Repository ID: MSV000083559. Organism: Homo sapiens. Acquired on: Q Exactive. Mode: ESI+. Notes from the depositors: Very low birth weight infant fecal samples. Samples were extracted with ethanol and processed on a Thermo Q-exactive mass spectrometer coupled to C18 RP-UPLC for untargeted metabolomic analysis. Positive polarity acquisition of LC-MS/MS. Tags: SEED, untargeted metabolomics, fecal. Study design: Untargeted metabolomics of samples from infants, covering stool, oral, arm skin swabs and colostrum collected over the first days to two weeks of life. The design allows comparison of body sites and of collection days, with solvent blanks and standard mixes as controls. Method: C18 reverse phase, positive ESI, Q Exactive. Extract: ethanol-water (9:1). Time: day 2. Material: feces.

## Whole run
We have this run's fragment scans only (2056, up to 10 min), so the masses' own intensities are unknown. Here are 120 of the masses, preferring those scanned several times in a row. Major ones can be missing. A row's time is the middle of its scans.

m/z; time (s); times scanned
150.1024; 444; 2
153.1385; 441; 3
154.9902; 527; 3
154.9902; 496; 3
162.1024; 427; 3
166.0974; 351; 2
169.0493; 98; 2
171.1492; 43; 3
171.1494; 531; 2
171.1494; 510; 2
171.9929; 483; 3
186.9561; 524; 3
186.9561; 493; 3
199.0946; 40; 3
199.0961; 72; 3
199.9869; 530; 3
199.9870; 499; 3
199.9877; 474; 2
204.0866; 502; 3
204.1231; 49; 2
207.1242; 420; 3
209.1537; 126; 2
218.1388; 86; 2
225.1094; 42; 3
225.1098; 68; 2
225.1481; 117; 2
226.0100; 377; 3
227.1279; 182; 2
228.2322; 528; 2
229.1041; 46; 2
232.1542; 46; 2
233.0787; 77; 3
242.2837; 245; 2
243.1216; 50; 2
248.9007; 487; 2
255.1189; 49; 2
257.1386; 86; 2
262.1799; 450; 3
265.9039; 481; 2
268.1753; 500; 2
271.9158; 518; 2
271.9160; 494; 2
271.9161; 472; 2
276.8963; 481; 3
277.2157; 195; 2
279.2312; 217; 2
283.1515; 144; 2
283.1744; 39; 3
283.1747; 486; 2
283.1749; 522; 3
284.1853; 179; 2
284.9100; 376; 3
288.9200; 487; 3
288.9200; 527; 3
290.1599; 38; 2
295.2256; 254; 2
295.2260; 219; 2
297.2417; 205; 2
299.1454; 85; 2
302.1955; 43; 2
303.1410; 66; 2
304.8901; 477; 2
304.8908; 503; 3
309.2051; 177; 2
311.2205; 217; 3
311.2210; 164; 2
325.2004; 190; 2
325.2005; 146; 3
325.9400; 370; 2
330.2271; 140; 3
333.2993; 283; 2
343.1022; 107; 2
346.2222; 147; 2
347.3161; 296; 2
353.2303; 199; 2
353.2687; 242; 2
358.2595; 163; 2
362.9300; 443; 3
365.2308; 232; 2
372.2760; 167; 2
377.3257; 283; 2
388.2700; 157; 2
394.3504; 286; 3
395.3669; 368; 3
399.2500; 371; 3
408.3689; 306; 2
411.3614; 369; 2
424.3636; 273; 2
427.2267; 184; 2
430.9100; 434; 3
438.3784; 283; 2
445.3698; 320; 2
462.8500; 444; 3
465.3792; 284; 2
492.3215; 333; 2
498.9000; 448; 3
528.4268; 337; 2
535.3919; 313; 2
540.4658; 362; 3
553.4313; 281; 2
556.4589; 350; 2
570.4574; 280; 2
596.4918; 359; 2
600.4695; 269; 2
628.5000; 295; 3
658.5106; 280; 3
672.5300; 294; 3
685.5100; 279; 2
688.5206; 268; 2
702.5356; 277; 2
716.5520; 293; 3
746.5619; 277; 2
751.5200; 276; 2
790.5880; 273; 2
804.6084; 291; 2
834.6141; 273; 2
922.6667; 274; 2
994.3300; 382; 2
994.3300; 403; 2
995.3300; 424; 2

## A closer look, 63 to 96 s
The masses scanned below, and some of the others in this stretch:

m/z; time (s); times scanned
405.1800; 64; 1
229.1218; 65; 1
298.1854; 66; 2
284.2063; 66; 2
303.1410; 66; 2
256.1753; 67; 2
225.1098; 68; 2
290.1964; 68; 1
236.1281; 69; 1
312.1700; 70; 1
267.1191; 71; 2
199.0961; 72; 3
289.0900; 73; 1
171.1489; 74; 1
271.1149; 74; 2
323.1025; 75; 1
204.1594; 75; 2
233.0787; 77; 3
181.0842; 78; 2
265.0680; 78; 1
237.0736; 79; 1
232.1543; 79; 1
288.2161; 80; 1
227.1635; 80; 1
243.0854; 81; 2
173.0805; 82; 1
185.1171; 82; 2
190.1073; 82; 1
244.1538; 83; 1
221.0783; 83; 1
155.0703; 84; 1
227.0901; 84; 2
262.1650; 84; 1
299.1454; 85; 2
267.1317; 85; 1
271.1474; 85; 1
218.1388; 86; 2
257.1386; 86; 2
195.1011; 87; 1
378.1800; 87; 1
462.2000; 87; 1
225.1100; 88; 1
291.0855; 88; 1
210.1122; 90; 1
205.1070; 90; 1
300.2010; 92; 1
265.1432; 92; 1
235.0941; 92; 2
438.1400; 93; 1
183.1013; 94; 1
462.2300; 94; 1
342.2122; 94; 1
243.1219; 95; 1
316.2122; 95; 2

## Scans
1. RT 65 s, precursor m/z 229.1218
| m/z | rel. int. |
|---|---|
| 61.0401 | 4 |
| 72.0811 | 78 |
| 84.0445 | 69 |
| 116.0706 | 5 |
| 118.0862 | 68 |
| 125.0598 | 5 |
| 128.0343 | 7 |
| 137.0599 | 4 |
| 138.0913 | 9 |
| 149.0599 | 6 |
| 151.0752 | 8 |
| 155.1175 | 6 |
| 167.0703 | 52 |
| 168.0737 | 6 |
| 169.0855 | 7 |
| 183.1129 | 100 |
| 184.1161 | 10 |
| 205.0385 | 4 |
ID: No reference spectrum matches. No formula scored well. Fragments with one fitting formula: 72.0811 C4H10N+.

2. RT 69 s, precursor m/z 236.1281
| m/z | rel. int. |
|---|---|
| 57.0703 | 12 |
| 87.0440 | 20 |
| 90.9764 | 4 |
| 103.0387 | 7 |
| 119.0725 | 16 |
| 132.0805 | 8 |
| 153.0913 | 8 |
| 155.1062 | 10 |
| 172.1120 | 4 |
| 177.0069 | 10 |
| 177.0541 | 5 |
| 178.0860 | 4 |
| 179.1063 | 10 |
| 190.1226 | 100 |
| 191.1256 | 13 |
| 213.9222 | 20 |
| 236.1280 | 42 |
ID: C13H18NO3+; most likely C13H17NO3 as [M+H]+. No structure assigned.
Peaks: 57.0703 = C4H9+ | 87.0440 = C4H7O2+ | 103.0387 = C4H7O3+ | 119.0725 = C8H9N+• | 132.0805 = C9H10N+ | 153.0913 = C9H13O2+ loss of C4H5NO | 155.1062 = C9H15O2+ loss of C4H3NO | 172.1120 = C12H14N+ loss of CH2O2 + H2O | 177.0541 = C10H9O3+ loss of C3H9N | 178.0860 = C10H12NO2+ loss of C3H6O | 179.1063 = C11H15O2+ loss of C2H3NO | 190.1226 = C12H16NO+ loss of CH2O2 | 236.1280 = precursor

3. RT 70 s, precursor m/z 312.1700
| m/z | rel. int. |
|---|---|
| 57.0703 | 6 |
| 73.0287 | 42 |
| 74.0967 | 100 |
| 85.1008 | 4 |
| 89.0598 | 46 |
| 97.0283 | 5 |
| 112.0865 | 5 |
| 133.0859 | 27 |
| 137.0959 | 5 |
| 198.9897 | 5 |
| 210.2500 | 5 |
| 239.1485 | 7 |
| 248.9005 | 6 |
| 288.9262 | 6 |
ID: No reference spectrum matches. No formula scored well. Fragments with one fitting formula: 112.0865 C5H10N3+, 89.0598 C4H9O2+, 74.0967 C4H12N+, 73.0287 C3H5O2+, 57.0703 C4H9+. Possible markers: 89.0598 (polyethylene glycol unit).

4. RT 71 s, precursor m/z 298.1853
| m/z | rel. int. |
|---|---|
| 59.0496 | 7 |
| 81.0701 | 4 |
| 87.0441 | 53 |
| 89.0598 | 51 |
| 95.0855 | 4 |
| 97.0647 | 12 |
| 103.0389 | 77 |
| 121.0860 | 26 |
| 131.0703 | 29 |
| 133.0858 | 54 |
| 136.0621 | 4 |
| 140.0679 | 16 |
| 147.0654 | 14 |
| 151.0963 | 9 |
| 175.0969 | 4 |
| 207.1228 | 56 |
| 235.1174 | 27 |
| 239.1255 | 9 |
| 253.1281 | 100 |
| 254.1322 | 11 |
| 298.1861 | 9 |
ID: C12H28NO7+; most likely C12H24O7 as [M+NH4]+. No structure assigned. Class: Carboxylic acids and derivatives.
Chance of each structure for C12H24O7 [M+NH4]+: CCOC(=O)COCCOCCOCCOCCO, p=0.48 | other, p=0.52
Peaks: 59.0496 = C3H7O+ | 81.0701 = C6H9+ | 87.0441 = C4H7O2+ | 89.0598 = C4H9O2+ | 95.0855 = C7H11+ | 97.0647 = C6H9O+ | 103.0389 = C4H7O3+ | 121.0860 = C5H13O3+ | 131.0703 = C6H11O3+ | 133.0858 = C6H13O3+ | 147.0654 = C6H11O4+ | 151.0963 = C6H15O4+ | 207.1228 = C9H19O5+ loss of C3H9NO2 | 235.1174 = C10H19O6+ | 253.1281 = C10H21O7+ loss of C2H7N | 298.1861 = precursor

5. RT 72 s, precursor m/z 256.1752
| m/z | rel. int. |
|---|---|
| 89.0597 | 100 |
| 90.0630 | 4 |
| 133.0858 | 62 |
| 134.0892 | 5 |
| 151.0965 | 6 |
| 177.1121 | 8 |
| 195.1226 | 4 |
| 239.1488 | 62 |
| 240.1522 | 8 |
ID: C10H22O6, seen as [M+NH4]+; assigned to pentaethylene glycol, OCCOCCOCCOCCOCCO. Class: Organooxygen compounds.
Chance of each structure for C10H22O6 [M+NH4]+: pentaethylene glycol, OCCOCCOCCOCCOCCO, p=0.91 | other, p=0.09
Peaks: 89.0597 = C4H9O2+ (piece *CCOCCO) | 133.0858 = C6H13O3+ (piece *CCOCCOCCO) | 151.0965 = C6H15O4+ (piece *OCCOCCOCCO) | 177.1121 = C8H17O4+ (piece *CCOCCOCCOCCO) | 195.1226 = C8H19O5+ (piece *OCCOCCOCCOCCO) | 239.1488 = C10H23O6+ loss of NH3

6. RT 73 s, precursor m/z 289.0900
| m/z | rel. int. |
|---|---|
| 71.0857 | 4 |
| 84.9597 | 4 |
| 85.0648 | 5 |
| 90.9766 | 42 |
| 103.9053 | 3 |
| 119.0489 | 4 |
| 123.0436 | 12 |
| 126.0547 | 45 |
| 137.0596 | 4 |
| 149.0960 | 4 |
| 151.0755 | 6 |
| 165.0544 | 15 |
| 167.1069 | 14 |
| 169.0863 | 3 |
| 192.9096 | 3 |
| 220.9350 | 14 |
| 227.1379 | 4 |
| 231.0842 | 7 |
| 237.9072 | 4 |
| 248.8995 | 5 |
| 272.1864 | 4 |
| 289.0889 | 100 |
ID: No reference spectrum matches. No formula scored well. Fragments with one fitting formula: 71.0857 C5H11+.

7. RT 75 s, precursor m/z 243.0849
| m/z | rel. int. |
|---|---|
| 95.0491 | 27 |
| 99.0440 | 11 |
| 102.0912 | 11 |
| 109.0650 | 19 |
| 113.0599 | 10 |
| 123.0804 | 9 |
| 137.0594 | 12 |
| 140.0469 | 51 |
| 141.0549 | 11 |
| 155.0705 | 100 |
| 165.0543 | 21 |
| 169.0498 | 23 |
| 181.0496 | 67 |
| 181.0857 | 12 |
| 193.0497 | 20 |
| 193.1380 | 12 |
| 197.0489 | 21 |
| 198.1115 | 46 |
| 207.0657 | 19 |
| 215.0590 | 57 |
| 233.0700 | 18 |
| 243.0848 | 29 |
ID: C11H15O6+; most likely C11H14O6 as [M+H]+. No structure assigned.
Chance of each structure for C11H14O6 [M+H]+: 2,3-dihydroxy-1-(4-hydroxy-3,5-dimethoxyphenyl)propan-1-one, COc1cc(C(=O)C(O)CO)cc(OC)c1O, p=0.44 | 3,3-dihydroxy-1-(4-hydroxy-3,5-dimethoxyphenyl)propan-1-one, COc1cc(C(=O)CC(O)O)cc(OC)c1O, p=0.03 | methyl 2-hydroxy-2-(4-hydroxy-3,5-dimethoxyphenyl)acetate, COC(=O)C(O)c1cc(OC)c(O)c(OC)c1, p=0.03 | other, p=0.50
Peaks: 95.0491 = C6H7O+ | 99.0440 = C5H7O2+ | 109.0650 = C7H9O+ | 113.0599 = C6H9O2+ | 123.0804 = C8H11O+ | 137.0594 = C8H9O2+ | 140.0469 = C7H8O3+• | 141.0549 = C7H9O3+ | 155.0705 = C8H11O3+ loss of C3H4O3 | 165.0543 = C9H9O3+ loss of C2H6O3 | 169.0498 = C8H9O4+ loss of C3H6O2 | 181.0496 = C9H9O4+ loss of C2H6O2 | 181.0857 = C10H13O3+ loss of CH2O3 | 193.0497 = C10H9O4+ | 207.0657 = C11H11O4+ loss of 2 H2O | 243.0848 = precursor

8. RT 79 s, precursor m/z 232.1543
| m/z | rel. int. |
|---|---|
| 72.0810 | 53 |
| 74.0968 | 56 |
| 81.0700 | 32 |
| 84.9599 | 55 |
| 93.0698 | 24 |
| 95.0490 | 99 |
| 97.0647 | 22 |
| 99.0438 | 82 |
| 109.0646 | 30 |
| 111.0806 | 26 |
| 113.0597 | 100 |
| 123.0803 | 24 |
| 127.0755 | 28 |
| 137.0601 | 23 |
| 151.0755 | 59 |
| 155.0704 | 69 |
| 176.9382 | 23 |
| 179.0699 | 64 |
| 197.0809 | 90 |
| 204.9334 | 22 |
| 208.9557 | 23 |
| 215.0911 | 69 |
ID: Composition C11H22NO4+; not identified further.
Peaks: 81.0700 = C6H9+ | 93.0698 = C7H9+ | 95.0490 = C6H7O+ | 97.0647 = C6H9O+ | 99.0438 = C5H7O2+ | 109.0646 = C7H9O+ | 111.0806 = C7H11O+ | 113.0597 = C6H9O2+ | 123.0803 = C8H11O+ | 127.0755 = C7H11O2+ | 137.0601 = C8H9O2+ | 151.0755 = C9H11O2+ | 155.0704 = C8H11O3+

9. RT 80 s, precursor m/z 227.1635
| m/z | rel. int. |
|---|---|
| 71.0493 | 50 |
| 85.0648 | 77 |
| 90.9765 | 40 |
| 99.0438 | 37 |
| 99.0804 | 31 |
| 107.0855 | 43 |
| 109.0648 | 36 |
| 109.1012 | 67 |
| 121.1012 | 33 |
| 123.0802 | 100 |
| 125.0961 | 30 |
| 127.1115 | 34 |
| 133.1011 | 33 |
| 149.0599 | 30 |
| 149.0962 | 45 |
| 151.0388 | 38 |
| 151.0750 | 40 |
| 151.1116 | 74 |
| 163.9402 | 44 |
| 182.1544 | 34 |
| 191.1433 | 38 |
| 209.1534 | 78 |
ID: Best ion formula, uncertain: C13H23O3+.
Peaks: 71.0493 = C4H7O+ | 85.0648 = C5H9O+ | 99.0438 = C5H7O2+ | 99.0804 = C6H11O+ | 107.0855 = C8H11+ | 109.0648 = C7H9O+ | 109.1012 = C8H13+ | 121.1012 = C9H13+ | 123.0802 = C8H11O+ | 125.0961 = C8H13O+ | 127.1115 = C8H15O+ | 133.1011 = C10H13+ | 149.0962 = C10H13O+ | 151.1116 = C10H15O+ loss of C3H8O2 | 191.1433 = C13H19O+ loss of 2 H2O | 209.1534 = C13H21O2+ loss of H2O

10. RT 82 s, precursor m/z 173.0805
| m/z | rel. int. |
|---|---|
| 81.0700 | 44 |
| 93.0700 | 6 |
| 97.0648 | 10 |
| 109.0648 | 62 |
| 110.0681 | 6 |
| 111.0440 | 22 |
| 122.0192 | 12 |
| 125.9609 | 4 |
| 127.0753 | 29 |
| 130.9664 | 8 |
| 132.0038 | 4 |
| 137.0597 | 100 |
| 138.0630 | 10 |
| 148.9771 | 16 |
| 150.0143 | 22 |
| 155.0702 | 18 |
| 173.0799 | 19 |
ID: Composition C8H13O4+; not identified further.
Peaks: 81.0700 = C6H9+ loss of C2H4O4 | 93.0700 = C7H9+ loss of CH4O4 | 97.0648 = C6H9O+ loss of C2H4O3 | 109.0648 = C7H9O+ loss of CH2O2 + H2O | 111.0440 = C6H7O2+ loss of C2H6O2 | 127.0753 = C7H11O2+ loss of CH2O2 | 137.0597 = C8H9O2+ loss of 2 H2O | 155.0702 = C8H11O3+ loss of H2O | 173.0799 = precursor

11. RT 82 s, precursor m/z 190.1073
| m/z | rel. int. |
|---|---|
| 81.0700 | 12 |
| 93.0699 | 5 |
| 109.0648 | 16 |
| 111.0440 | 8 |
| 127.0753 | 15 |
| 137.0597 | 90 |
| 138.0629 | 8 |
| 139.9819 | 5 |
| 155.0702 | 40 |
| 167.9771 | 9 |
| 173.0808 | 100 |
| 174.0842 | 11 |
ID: Composition C8H16NO4+; not identified further.
Peaks: 81.0700 = C6H9+ | 93.0699 = C7H9+ | 109.0648 = C7H9O+ | 111.0440 = C6H7O2+ | 127.0753 = C7H11O2+ loss of CH5NO2 | 137.0597 = C8H9O2+ loss of 2 H2O + NH3 | 155.0702 = C8H11O3+ loss of H2O + NH3 | 173.0808 = C8H13O4+ loss of NH3

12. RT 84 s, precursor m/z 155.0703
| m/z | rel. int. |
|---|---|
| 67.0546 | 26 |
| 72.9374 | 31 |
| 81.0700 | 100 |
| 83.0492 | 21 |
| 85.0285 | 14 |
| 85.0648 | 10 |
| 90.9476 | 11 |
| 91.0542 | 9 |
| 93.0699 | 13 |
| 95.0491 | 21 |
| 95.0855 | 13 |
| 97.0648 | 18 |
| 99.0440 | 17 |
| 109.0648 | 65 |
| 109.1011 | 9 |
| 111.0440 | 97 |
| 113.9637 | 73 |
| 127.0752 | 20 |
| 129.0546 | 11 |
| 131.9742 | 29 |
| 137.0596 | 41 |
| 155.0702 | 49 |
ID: Composition C8H11O3+; not identified further.
Peaks: 67.0546 = C5H7+ loss of C3H4O3 | 81.0700 = C6H9+ loss of C2H2O3 | 83.0492 = C5H7O+ loss of C3H4O2 | 85.0285 = C4H5O2+ loss of C4H6O | 85.0648 = C5H9O+ loss of C3H2O2 | 91.0542 = C7H7+ loss of CH2O2 + H2O | 93.0699 = C7H9+ loss of CH2O3 | 95.0491 = C6H7O+ loss of C2H4O2 | 97.0648 = C6H9O+ loss of C2H2O2 | 99.0440 = C5H7O2+ loss of C3H4O | 109.0648 = C7H9O+ loss of CH2O2 | 111.0440 = C6H7O2+ loss of C2H4O | 127.0752 = C7H11O2+ loss of CO | 129.0546 = C6H9O3+ loss of C2H2 | 137.0596 = C8H9O2+ loss of H2O | 155.0702 = precursor

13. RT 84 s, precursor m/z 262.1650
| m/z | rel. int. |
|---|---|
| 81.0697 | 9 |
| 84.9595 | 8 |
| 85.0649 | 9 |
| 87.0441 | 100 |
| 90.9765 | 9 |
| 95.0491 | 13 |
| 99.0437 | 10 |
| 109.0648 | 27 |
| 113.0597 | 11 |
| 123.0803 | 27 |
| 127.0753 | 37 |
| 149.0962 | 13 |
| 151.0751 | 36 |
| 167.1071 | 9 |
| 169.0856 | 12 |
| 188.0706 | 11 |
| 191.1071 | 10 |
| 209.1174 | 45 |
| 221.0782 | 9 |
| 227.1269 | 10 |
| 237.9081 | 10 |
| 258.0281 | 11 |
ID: C12H24NO5+; most likely C12H20O5 as [M+NH4]+. No structure assigned.
Peaks: 81.0697 = C6H9+ | 85.0649 = C5H9O+ | 87.0441 = C4H7O2+ | 95.0491 = C6H7O+ | 99.0437 = C5H7O2+ | 109.0648 = C7H9O+ | 113.0597 = C6H9O2+ | 123.0803 = C8H11O+ | 127.0753 = C7H11O2+ | 149.0962 = C10H13O+ | 151.0751 = C9H11O2+ | 167.1071 = C10H15O2+ | 169.0856 = C9H13O3+ | 191.1071 = C12H15O2+ | 209.1174 = C12H17O3+ loss of 2 H2O + NH3 | 227.1269 = C12H19O4+ loss of H2O + NH3

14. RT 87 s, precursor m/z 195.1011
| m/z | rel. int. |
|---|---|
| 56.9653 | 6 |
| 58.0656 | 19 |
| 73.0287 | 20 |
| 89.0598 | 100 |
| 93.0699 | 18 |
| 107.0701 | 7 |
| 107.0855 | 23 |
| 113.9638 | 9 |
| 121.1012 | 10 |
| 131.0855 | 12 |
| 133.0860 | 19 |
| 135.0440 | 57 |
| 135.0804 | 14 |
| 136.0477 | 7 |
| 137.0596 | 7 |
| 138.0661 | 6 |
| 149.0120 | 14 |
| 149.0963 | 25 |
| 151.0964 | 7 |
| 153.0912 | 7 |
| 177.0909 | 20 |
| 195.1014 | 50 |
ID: Composition C11H15O3+; not identified further.
Peaks: 73.0287 = C3H5O2+ | 93.0699 = C7H9+ | 107.0701 = C4H11O3+ loss of C7H4 | 107.0855 = C8H11+ loss of C3H4O3 | 121.1012 = C9H13+ loss of C2H2O3 | 131.0855 = C10H11+ loss of CH2O2 + H2O | 135.0440 = C8H7O2+ loss of C3H8O | 135.0804 = C9H11O+ loss of C2H4O2 | 137.0596 = C8H9O2+ loss of C3H6O | 149.0963 = C10H13O+ loss of CH2O2 | 153.0912 = C9H13O2+ loss of C2H2O | 177.0909 = C11H13O2+ loss of H2O | 195.1014 = precursor

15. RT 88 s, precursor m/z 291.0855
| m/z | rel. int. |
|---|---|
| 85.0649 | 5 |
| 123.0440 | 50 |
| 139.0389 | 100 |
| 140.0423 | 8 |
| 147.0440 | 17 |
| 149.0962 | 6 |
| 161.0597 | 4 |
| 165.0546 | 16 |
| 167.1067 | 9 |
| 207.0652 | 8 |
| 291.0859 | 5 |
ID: [M+H]+ of epicatechin (C15H14O6); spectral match. Oc1cc(O)c2c(c1)OC(c1ccc(O)c(O)c1)C(O)C2 Could also be 3`,4,4`,5,7-Pentahydroxyflavan (Oc1cc(O)c2c(c1)OC(c1ccc(O)c(O)c1)CC2O). (Phenylpropanoids and polyketides / Flavonoids).
Peaks: 123.0440 = C7H7O2+ | 139.0389 = C7H7O3+ | 147.0440 = C9H7O2+ | 161.0597 = C10H9O2+ | 165.0546 = C9H9O3+ | 207.0652 = C11H11O4+ loss of C4H4O2 | 291.0859 = precursor

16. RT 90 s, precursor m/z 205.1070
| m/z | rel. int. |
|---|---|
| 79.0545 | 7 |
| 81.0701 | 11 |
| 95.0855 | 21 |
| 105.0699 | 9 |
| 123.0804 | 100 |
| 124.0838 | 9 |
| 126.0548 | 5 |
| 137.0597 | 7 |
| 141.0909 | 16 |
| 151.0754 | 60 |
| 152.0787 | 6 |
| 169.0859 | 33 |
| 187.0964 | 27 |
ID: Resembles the [M+H]+ spectrum of Hydroxysebacic acid (O=C(O)CCCCCCC(O)CC(=O)O, m/z 219.1227); the precursor differs by -CH2. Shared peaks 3, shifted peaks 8. Ion C9H17O5+, neutral C9H16O5. The formula is firmer than the structure.
Peaks: 79.0545 = C6H7+ | 81.0701 = C6H9+ | 95.0855 = C7H11+ | 105.0699 = C8H9+ | 123.0804 = C8H11O+ | 141.0909 = C8H13O2+ loss of CH2O2 + H2O | 151.0754 = C9H11O2+ loss of 3 H2O | 169.0859 = C9H13O3+ loss of 2 H2O | 187.0964 = C9H15O4+ loss of H2O

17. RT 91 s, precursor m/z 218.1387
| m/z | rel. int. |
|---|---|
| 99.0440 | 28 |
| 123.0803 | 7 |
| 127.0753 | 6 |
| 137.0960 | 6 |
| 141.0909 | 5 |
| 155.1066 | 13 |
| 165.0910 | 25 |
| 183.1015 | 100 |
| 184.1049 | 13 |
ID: C10H20NO4+; most likely C10H16O4 as [M+NH4]+. No structure assigned.
Chance of each structure for C10H16O4 [M+NH4]+: 6,9-dioxo-decanoic acid, CC(=O)CCC(=O)CCCCC(=O)O, p=0.18 | other, p=0.82
Peaks: 99.0440 = C5H7O2+ | 123.0803 = C8H11O+ | 127.0753 = C7H11O2+ loss of C3H9NO2 | 137.0960 = C9H13O+ | 141.0909 = C8H13O2+ loss of C2H7NO2 | 155.1066 = C9H15O2+ loss of CH5NO2 | 165.0910 = C10H13O2+ loss of 2 H2O + NH3 | 183.1015 = C10H15O3+ loss of H2O + NH3

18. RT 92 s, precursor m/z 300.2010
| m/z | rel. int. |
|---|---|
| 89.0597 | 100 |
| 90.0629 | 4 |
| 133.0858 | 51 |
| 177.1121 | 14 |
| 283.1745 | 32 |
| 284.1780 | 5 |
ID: C12H26O7, seen as [M+NH4]+; assigned to Hexaethylene glycol, OCCOCCOCCOCCOCCOCCO. Class: Organooxygen compounds.
Chance of each structure for C12H26O7 [M+NH4]+: Hexaethylene glycol, OCCOCCOCCOCCOCCOCCO, p=0.94 | other, p=0.06
Peaks: 89.0597 = C4H9O2+ (piece *CCOCCO) | 133.0858 = C6H13O3+ (piece *CCOCCOCCO) | 283.1745 = C12H27O7+ loss of NH3

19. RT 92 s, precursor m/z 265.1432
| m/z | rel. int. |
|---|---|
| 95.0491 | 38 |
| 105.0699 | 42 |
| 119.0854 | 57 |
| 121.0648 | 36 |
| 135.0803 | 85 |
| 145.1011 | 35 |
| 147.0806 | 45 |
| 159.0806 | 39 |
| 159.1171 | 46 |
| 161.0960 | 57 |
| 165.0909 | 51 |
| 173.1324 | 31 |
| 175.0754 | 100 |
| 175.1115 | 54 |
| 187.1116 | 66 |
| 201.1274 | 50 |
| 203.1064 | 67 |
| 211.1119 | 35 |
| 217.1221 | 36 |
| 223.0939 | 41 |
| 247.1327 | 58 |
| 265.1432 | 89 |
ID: Composition C15H21O4+; not identified further.
Peaks: 95.0491 = C6H7O+ | 105.0699 = C8H9+ | 119.0854 = C9H11+ | 121.0648 = C8H9O+ | 135.0803 = C9H11O+ | 145.1011 = C11H13+ | 147.0806 = C10H11O+ | 159.0806 = C11H11O+ | 159.1171 = C12H15+ | 161.0960 = C11H13O+ | 165.0909 = C10H13O2+ | 173.1324 = C13H17+ loss of C2H4O4 | 175.0754 = C11H11O2+ loss of C4H10O2 | 175.1115 = C12H15O+ loss of C3H6O3 | 187.1116 = C13H15O+ loss of C2H6O3 | 201.1274 = C14H17O+ loss of CH2O2 + H2O | 203.1064 = C13H15O2+ loss of C2H6O2 | 211.1119 = C15H15O+ loss of 3 H2O | 217.1221 = C14H17O2+ loss of CH4O2 | 247.1327 = C15H19O3+ loss of H2O | 265.1432 = precursor

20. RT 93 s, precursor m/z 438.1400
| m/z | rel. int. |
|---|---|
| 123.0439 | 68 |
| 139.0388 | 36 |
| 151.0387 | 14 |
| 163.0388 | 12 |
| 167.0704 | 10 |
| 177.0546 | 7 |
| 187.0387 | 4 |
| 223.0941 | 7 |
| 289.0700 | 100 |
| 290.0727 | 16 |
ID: C20H24NO10+; most likely C20H20O10 as [M+NH4]+. No structure assigned. Class: Flavonoids.
Peaks: 123.0439 = C7H7O2+ | 139.0388 = C7H7O3+ | 151.0387 = C8H7O3+ | 163.0388 = C9H7O3+ | 167.0704 = C9H11O3+ | 177.0546 = C10H9O3+ | 187.0387 = C11H7O3+ | 289.0700 = C15H13O6+

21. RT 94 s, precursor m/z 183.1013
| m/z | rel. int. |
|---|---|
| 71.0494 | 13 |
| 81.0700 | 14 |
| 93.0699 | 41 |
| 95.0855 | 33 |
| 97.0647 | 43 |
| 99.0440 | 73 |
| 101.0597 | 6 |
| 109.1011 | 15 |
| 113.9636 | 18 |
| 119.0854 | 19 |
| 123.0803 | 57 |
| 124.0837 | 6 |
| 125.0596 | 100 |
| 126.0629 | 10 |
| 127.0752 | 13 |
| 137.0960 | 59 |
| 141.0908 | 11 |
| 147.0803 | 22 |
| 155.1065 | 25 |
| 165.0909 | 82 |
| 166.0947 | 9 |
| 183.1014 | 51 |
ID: Composition C10H15O3+; not identified further.
Peaks: 71.0494 = C4H7O+ | 81.0700 = C6H9+ | 93.0699 = C7H9+ loss of C3H6O3 | 95.0855 = C7H11+ loss of C3H4O3 | 97.0647 = C6H9O+ loss of C4H6O2 | 99.0440 = C5H7O2+ loss of C5H8O | 101.0597 = C5H9O2+ loss of C5H6O | 109.1011 = C8H13+ loss of C2H2O3 | 119.0854 = C9H11+ loss of CH2O2 + H2O | 123.0803 = C8H11O+ loss of C2H4O2 | 125.0596 = C7H9O2+ loss of C3H6O | 127.0752 = C7H11O2+ loss of C3H4O | 137.0960 = C9H13O+ loss of CH2O2 | 141.0908 = C8H13O2+ loss of C2H2O | 147.0803 = C10H11O+ loss of 2 H2O | 155.1065 = C9H15O2+ loss of CO | 165.0909 = C10H13O2+ loss of H2O | 183.1014 = precursor

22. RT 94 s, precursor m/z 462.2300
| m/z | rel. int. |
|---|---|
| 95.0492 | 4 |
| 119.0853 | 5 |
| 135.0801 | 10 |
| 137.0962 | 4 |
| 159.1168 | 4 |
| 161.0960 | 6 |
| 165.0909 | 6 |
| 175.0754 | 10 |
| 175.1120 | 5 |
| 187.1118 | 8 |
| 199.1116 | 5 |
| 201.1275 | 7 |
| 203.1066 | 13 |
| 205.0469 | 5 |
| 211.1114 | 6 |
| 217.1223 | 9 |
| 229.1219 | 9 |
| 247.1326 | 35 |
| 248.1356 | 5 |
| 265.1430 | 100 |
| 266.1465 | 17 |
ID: C21H36NO10+; most likely C21H32O10 as [M+NH4]+. No structure assigned. Class: Prenol lipids.
Chance of each structure for C21H32O10 [M+NH4]+: dihydrophaseic acid 4-O-glucoside, CC(C=CC1(O)C2(C)COC1(C)CC(OC1OC(CO)C(O)C(O)C1O)C2)=CC(=O)O, p=0.28 | CC1C2(OC3OC(CO)C(O)C(O)C3O)CC34CC(=O)OC3(CC(O)C4C)C1(C)CO2, p=0.05 | other, p=0.67
Peaks: 95.0492 = C6H7O+ | 119.0853 = C9H11+ | 135.0801 = C9H11O+ | 137.0962 = C9H13O+ | 159.1168 = C12H15+ | 161.0960 = C11H13O+ | 165.0909 = C10H13O2+ | 175.0754 = C11H11O2+ | 175.1120 = C12H15O+ | 187.1118 = C13H15O+ | 199.1116 = C14H15O+ | 201.1275 = C14H17O+ | 203.1066 = C13H15O2+ | 211.1114 = C15H15O+ | 217.1223 = C14H17O2+ | 229.1219 = C15H17O2+ | 247.1326 = C15H19O3+ | 265.1430 = C15H21O4+

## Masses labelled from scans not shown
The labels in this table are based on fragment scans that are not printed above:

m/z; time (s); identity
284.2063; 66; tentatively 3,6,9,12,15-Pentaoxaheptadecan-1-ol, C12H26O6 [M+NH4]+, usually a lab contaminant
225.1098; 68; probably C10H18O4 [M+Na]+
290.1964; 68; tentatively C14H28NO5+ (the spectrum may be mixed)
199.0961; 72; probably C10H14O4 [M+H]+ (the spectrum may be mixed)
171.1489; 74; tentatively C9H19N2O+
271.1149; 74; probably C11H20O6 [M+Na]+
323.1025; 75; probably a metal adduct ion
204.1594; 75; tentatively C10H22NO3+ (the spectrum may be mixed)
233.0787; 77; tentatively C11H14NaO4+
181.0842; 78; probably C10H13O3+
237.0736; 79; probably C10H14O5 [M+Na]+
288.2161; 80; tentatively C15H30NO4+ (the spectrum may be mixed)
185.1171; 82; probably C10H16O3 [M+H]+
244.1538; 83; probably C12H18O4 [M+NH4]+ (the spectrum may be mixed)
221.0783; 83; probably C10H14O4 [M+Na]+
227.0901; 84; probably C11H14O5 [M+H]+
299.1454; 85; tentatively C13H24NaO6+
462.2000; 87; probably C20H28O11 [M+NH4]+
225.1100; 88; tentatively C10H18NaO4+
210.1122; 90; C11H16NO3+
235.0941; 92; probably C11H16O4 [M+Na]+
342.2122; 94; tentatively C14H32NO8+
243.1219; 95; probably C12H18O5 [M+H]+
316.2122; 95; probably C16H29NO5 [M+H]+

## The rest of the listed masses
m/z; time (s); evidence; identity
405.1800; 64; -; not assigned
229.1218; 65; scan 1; not assigned
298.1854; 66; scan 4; probably C12H24O7 [M+NH4]+
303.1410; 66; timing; probably [M+Na]+ of the molecule that gives 298.1854 (C12H24O7)
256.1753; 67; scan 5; pentaethylene glycol, C10H22O6 [M+NH4]+, usually a lab contaminant
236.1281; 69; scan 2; probably C13H17NO3 [M+H]+
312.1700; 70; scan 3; not assigned
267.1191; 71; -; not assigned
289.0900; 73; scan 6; not assigned
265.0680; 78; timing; probably [M+Na]+ of the molecule that gives 243.0854 (C11H14O6)
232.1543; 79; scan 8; C11H22NO4+
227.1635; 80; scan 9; tentatively C13H23O3+
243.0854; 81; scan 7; probably C11H14O6 [M+H]+
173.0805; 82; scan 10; C8H13O4+
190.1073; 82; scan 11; C8H16NO4+
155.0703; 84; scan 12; C8H11O3+
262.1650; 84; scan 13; probably C12H20O5 [M+NH4]+
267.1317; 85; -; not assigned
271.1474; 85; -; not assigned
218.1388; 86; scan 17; probably C10H16O4 [M+NH4]+
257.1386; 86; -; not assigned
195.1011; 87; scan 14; C11H15O3+
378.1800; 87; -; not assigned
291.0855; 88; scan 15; putatively epicatechin or an isomer, C15H14O6 [M+H]+
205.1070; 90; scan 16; probably C9H16O5 [M+H]+
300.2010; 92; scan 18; Hexaethylene glycol, C12H26O7 [M+NH4]+, usually a lab contaminant
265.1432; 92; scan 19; C15H21O4+
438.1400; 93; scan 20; probably C20H20O10 [M+NH4]+
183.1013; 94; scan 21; C10H15O3+
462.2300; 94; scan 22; probably C21H32O10 [M+NH4]+

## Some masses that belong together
- At 66 s, 2 masses probably come from one molecule, C12H24O7: 298.1854 [M+NH4]+ and 303.1410 [M+Na]+.
- At 81 s, 2 masses probably come from one molecule, C11H14O6: 243.0854 [M+H]+ and 265.0680 [M+Na]+.